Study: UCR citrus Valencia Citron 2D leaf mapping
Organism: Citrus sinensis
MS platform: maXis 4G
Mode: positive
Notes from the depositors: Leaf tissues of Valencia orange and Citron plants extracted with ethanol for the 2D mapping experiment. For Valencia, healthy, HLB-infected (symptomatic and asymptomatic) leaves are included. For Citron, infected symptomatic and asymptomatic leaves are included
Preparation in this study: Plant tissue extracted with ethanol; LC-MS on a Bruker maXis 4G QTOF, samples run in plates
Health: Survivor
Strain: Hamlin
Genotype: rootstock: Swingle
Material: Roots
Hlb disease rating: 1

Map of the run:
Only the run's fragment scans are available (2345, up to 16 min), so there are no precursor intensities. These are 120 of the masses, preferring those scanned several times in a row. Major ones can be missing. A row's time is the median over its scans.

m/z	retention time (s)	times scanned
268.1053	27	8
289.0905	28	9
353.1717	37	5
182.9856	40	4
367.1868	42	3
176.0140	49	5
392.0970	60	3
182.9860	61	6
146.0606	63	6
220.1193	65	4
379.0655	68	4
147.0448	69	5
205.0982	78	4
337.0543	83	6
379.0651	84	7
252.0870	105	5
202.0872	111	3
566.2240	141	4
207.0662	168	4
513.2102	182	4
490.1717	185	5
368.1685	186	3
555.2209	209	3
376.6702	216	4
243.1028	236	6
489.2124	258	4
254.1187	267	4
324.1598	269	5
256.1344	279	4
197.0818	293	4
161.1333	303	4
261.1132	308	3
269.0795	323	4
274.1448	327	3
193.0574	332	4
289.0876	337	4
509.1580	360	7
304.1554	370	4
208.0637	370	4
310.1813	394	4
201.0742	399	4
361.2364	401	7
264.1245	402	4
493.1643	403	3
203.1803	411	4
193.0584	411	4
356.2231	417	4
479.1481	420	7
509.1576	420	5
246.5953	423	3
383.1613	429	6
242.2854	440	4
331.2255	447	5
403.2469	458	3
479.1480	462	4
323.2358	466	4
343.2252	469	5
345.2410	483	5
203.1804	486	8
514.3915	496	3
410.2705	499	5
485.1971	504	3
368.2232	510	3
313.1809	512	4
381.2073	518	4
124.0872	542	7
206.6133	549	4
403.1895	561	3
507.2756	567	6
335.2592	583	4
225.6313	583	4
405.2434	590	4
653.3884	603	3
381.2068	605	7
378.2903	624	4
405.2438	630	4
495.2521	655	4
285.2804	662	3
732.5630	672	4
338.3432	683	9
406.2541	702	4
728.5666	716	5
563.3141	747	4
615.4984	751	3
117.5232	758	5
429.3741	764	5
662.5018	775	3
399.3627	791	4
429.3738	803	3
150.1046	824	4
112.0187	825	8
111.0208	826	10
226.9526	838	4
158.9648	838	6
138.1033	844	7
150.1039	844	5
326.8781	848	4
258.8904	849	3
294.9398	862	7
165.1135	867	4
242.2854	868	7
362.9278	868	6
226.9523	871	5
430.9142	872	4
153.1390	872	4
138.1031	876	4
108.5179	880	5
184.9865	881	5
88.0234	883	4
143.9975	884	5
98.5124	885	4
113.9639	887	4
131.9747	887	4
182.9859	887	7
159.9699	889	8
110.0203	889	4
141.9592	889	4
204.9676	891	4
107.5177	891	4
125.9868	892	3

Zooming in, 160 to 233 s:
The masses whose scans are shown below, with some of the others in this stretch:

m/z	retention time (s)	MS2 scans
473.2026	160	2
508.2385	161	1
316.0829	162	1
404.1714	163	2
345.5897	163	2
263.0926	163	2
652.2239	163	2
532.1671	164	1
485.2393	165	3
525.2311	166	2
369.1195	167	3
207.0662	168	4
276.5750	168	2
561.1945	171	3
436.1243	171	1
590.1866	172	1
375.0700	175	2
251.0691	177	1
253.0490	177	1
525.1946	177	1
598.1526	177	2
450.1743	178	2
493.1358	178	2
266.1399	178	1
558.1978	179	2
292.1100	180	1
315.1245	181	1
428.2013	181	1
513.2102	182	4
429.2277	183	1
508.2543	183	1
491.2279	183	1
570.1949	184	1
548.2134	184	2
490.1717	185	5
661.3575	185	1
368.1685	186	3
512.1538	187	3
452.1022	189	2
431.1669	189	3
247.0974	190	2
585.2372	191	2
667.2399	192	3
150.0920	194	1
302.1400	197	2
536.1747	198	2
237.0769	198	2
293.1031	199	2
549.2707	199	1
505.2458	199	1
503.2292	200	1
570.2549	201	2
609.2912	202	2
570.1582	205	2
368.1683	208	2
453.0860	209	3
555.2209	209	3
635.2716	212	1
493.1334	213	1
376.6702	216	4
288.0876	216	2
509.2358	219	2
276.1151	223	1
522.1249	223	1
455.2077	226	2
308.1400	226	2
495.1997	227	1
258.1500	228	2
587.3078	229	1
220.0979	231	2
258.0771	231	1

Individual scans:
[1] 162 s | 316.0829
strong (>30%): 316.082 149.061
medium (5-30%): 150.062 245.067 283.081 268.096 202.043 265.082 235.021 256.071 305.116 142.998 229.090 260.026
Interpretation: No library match. No confident formula. Low-mass fragments fit 142.998 C5H3O5+.

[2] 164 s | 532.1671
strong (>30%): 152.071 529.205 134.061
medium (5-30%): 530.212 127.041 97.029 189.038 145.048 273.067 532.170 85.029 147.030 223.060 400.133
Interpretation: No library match. No confident formula. Low-mass fragments fit 85.029 C4H5O2+.

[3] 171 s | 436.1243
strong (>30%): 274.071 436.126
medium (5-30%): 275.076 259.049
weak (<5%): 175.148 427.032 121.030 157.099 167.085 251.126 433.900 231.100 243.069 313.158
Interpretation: Ion C20H22NO10+, likely [M+H]+ of C20H21NO10; structure open. A better scan would help confirm this. Confidence 0.73.
Assigned peaks:
m/z 274.071 C14H12NO5+
m/z 436.126 C20H22NO10+ (precursor)

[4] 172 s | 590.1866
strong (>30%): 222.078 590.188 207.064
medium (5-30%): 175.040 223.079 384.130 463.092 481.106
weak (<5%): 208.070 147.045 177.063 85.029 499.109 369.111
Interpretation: Ion C28H32NO13+, likely [M+H]+ of C28H31NO13; structure open. Confidence 0.86.
Assigned peaks:
m/z 147.045 C9H7O2+
m/z 175.040 C10H7O3+
m/z 207.064 C11H11O4+
m/z 222.078 C11H12NO4+
m/z 384.130 C17H22NO9+
m/z 463.092 C21H19O12+
m/z 590.188 C28H32NO13+ (precursor)

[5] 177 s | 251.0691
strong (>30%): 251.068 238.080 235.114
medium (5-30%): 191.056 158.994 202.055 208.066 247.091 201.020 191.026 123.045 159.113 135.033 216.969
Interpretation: The ion is C14H12NaO3+. Another ion of the same compound would help confirm this. Much of the strong signal is not assigned to this ion.

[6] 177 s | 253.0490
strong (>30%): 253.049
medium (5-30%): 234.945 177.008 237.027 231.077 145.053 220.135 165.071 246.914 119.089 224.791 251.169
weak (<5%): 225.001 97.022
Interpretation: Ion formula probably C13H10NaO4+. Another ion of the same compound would help confirm this.

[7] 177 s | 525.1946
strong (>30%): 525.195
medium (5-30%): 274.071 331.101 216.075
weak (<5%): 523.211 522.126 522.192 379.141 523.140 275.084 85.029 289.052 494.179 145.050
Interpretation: Ion formula probably C23H34NaO12+. Confidence 0.79.
Assigned peaks:
m/z 85.029 C4H5O2+
m/z 145.050 C6H9O4+
m/z 289.052 C9H14NaO9+
m/z 525.195 C23H34NaO12+ (precursor)
Candidates for C23H34O12 [M+Na]+, with the chance of each:
C=CCc1cc(OC)c(OC2OC(COC3OC(C)C(O)C(O)C3O)C(O)C(O)C2O)c(OC)c1 (0.06)
C=CCc1cc(OC)c(OC2OC(CO)C(O)C(O)C2OC2OC(C)C(O)C(O)C2O)c(OC)c1 (0.04)
not listed (0.90)

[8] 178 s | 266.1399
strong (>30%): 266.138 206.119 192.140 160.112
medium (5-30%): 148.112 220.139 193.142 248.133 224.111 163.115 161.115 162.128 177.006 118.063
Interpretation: Ion formula probably C14H20NO4+. A better scan would help confirm this. Confidence 0.83.
Assigned peaks:
m/z 148.112 C10H14N+
m/z 160.112 C11H14N+
m/z 162.128 C11H16N+
m/z 192.140 C12H18NO+ loss of C2H2O3
m/z 206.119 C12H16NO2+ loss of C2H4O2
m/z 266.138 C14H20NO4+ (precursor)

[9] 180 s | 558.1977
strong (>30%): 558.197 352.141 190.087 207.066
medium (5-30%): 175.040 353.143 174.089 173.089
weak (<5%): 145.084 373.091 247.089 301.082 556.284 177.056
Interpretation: Ion formula probably C28H32NO11+. Confidence 0.76.
Assigned peaks:
m/z 175.040 C10H7O3+
m/z 177.056 C10H9O3+
m/z 190.087 C11H12NO2+
m/z 207.066 C11H11O4+
m/z 352.141 C17H22NO7+
m/z 373.091 C19H17O8+
m/z 558.197 C28H32NO11+ (precursor)

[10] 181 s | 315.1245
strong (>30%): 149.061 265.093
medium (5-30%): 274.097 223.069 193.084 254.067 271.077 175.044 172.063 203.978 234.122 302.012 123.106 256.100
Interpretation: Ion formula probably C18H19O5+. A better scan would help confirm this. Much of the strong signal is not assigned to this ion.

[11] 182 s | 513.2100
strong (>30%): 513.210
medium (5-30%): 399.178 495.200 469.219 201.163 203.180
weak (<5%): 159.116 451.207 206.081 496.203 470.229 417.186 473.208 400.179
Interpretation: Ion C26H34NaO9+, likely [M+Na]+ of C26H34O9; structure open. Confidence 0.85.
Assigned peaks:
m/z 203.180 C15H23+
m/z 469.219 C25H34NaO7+ loss of CO2
m/z 495.200 C26H32NaO8+ loss of H2O
m/z 513.210 C26H34NaO9+ (precursor)

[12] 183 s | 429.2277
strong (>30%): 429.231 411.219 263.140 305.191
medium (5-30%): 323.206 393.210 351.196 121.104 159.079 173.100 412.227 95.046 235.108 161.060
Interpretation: Ion formula probably C25H33O6+. A better scan would help confirm this.

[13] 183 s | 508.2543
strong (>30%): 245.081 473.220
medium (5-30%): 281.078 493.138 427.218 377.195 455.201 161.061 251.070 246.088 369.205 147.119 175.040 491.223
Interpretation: Elutes with scan 11, and together they fit one molecule, C26H34O9, as [M+Na]+ there and [M+NH4]+ here. So this ion is probably C26H38NO9+.
Assigned peaks:
m/z 147.119 C11H15+
m/z 161.061 C10H9O2+
m/z 175.040 C10H7O3+
m/z 245.081 C14H13O4+
m/z 251.070 C16H11O3+
m/z 369.205 C23H29O4+
m/z 377.195 C21H29O6+
m/z 473.220 C26H33O8+ loss of H2O + NH3

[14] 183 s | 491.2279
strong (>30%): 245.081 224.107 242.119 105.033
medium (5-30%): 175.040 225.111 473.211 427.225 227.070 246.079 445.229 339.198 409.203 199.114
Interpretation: Elutes with scan 11, and the two masses fit one molecule, C26H34O9, as [M+Na]+ there and [M+H]+ here. So this ion is probably C26H35O9+.

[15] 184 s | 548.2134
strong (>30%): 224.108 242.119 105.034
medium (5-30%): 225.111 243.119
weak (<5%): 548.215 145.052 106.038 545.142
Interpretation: Ion formula probably C27H34NO11+. A better scan would help confirm this. Confidence 0.80.
Assigned peaks:
m/z 105.034 C7H5O+
m/z 224.108 C15H14NO+
m/z 242.119 C15H16NO2+
m/z 243.119 C19H15+
m/z 548.215 C27H34NO11+ (precursor)

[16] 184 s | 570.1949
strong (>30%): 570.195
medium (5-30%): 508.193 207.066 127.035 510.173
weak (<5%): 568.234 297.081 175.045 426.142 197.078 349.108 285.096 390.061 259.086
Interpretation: Ion formula probably C27H33NNaO11+. Another ion of the same compound would help confirm this. Confidence 0.66.
Assigned peaks:
m/z 197.078 C8H14NaO4+
m/z 207.066 C11H11O4+
m/z 510.173 C25H29NNaO9+ loss of C2H4O2
m/z 570.195 C27H33NNaO11+ (precursor)

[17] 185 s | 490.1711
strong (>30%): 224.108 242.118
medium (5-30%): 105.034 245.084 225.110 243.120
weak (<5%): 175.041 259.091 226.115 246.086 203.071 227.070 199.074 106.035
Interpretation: Ion formula probably C24H28NO10+. Confidence 0.77.
Assigned peaks:
m/z 105.034 C7H5O+
m/z 175.041 C10H7O3+
m/z 224.108 C15H14NO+
m/z 242.118 C15H16NO2+
m/z 245.084 C14H13O4+

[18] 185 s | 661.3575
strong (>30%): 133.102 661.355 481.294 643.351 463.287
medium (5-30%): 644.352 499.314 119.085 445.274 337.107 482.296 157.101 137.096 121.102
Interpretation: Ion formula probably C36H53O11+. Confidence 0.82.
Assigned peaks:
m/z 119.085 C9H11+
m/z 121.102 C9H13+
m/z 133.102 C10H13+
m/z 137.096 C9H13O+
m/z 157.101 C12H13+
m/z 337.107 C20H17O5+
m/z 463.287 C30H39O4+
m/z 481.294 C30H41O5+
m/z 643.351 C36H51O10+ loss of H2O
m/z 661.355 C36H53O11+ (precursor)

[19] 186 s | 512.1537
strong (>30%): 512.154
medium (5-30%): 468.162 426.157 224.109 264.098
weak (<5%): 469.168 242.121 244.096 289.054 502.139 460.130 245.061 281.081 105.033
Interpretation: Ion C24H27NNaO10+, likely [M+Na]+ of C24H27NO10; structure open. A better scan would help confirm this. Confidence 0.72.
Assigned peaks:
m/z 105.033 C7H5O+
m/z 224.109 C15H14NO+
m/z 245.061 C17H9O2+
m/z 468.162 C23H27NNaO8+ loss of CO2
m/z 512.154 C24H27NNaO10+ (precursor)

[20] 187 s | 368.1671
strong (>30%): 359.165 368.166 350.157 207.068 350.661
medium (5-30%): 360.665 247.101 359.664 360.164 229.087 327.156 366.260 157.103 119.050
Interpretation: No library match. No confident formula. Losses from the precursor: H2O to 350.157.

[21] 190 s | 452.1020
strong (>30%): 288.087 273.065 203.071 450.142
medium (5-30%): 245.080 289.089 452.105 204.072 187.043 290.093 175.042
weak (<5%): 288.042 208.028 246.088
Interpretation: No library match. Candidate ion formulas, none certain: C20H24NO7P2+ 0.28; C20H22NO9S+ 0.18.

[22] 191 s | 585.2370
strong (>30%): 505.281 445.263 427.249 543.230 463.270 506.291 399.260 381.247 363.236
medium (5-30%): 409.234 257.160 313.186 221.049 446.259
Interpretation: Ion formula probably C26H42NaO11S+. A better scan would help confirm this. Confidence 0.78.
Assigned peaks:
m/z 221.049 C8H13O5S+
m/z 257.160 C14H25O2S+
m/z 463.270 C24H40NaO7+
m/z 505.281 C26H42NaO8+ loss of SO3

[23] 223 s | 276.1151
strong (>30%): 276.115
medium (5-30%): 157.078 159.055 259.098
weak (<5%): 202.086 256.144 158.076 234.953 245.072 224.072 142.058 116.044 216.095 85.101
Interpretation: Ion formula probably C17H14N3O+. A better scan would help confirm this.

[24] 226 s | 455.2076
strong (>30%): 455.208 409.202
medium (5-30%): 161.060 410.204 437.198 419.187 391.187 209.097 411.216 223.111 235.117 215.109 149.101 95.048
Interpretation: Ion formula probably C26H31O7+. Confidence 0.75.
Assigned peaks:
m/z 161.060 C10H9O2+
m/z 209.097 C15H13O+
m/z 215.109 C14H15O2+
m/z 223.111 C16H15O+
m/z 235.117 C10H19O6+
m/z 409.202 C25H29O5+ loss of CH2O2
m/z 411.216 C25H31O5+ loss of CO2
m/z 419.187 C26H27O5+ loss of 2 H2O
m/z 437.198 C26H29O6+ loss of H2O
m/z 455.208 C26H31O7+ (precursor)

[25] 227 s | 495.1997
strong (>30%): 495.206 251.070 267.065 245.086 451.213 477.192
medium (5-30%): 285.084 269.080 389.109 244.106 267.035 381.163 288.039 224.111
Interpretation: Ion formula probably C26H32NaO8+. Another ion of the same compound would help confirm this. Confidence 0.64.
Assigned peaks:
m/z 451.213 C25H32NaO6+ loss of CO2
m/z 477.192 C26H30NaO7+ loss of H2O
m/z 495.206 C26H32NaO8+ (precursor)

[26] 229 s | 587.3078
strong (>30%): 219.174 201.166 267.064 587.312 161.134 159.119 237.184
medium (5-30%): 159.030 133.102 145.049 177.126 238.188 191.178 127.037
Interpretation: Ion formula probably C29H47O12+. Confidence 0.80.
Assigned peaks:
m/z 133.102 C10H13+
m/z 145.049 C6H9O4+
m/z 159.030 C6H7O5+
m/z 159.119 C12H15+
m/z 161.134 C12H17+
m/z 201.166 C15H21+
m/z 219.174 C15H23O+
m/z 237.184 C15H25O2+
m/z 267.064 C16H11O4+
m/z 587.312 C29H47O12+ (precursor)

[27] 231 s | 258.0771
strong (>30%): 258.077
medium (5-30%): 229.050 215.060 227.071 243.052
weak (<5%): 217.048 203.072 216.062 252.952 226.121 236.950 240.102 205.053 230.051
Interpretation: Ion formula probably C14H12NO4+. A better scan would help confirm this. Confidence 0.75.
Assigned peaks:
m/z 203.072 C12H11O3+ loss of C2HNO
m/z 229.050 C13H9O4+ loss of CH3N
m/z 258.077 C14H12NO4+ (precursor)

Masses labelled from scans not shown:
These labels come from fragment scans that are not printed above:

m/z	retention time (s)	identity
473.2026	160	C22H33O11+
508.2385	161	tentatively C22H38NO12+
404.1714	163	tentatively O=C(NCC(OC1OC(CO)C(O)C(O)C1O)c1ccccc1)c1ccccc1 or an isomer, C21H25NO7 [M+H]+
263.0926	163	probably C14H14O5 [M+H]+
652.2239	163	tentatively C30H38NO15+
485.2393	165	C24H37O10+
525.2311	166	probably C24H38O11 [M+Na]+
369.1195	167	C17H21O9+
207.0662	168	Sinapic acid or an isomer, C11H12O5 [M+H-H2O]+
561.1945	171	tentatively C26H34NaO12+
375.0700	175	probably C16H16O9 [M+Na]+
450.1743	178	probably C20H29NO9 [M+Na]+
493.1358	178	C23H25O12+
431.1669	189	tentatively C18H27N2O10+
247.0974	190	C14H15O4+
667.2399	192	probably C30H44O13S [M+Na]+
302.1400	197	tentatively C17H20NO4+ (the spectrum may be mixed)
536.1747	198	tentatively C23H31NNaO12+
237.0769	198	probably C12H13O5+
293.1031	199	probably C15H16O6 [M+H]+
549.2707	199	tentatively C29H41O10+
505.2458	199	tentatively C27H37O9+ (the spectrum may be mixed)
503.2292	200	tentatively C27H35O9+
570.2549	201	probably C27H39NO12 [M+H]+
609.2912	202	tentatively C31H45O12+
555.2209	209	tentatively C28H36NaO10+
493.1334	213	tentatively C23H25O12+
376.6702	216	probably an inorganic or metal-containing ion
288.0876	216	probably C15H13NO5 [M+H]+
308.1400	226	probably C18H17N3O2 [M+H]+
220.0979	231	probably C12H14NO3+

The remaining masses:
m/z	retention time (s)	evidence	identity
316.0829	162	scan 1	not assigned
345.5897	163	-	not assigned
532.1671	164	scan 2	not assigned
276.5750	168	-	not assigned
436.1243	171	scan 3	probably C20H21NO10 [M+H]+
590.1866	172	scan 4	probably C28H31NO13 [M+H]+
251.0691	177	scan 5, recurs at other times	probably C14H12NaO3+ (the spectrum may be mixed) (perhaps background, or a peak's tail)
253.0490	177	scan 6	tentatively C13H10NaO4+
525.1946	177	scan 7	tentatively C23H34NaO12+
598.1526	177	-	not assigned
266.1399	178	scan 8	tentatively C14H20NO4+
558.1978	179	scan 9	tentatively C28H32NO11+
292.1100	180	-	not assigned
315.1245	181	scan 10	tentatively C18H19O5+ (the spectrum may be mixed)
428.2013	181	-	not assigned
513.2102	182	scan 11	probably C26H34O9 [M+Na]+
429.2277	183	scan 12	tentatively C25H33O6+
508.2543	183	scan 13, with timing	probably [M+NH4]+ of the molecule that gives 513.2102 (C26H34O9)
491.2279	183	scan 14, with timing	probably [M+H]+ of the molecule that gives 513.2102 (C26H34O9)
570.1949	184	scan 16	tentatively C27H33NNaO11+
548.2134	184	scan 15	tentatively C27H34NO11+
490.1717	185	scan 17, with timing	probably [M+H]+ of the molecule that gives 512.1538 (C24H27NO10)
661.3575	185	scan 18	tentatively C36H53O11+
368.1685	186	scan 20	not assigned
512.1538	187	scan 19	probably C24H27NO10 [M+Na]+
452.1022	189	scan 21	not assigned
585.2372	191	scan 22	tentatively C26H42NaO11S+
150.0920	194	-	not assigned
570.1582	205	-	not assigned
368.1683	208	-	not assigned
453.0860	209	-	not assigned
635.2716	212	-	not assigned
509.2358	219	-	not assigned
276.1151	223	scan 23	tentatively C17H14N3O+
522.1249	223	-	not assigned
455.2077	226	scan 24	tentatively C26H31O7+
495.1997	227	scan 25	tentatively C26H32NaO8+
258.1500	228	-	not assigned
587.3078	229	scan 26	tentatively C29H47O12+
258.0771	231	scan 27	tentatively C14H12NO4+

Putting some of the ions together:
- At 182 s, 3 masses probably come from one molecule, C26H34O9: 513.2102 [M+Na]+, 491.2279 [M+H]+ and 508.2543 [M+NH4]+.
- At 187 s, 2 masses probably come from one molecule, C24H27NO10: 512.1538 [M+Na]+ and 490.1717 [M+H]+.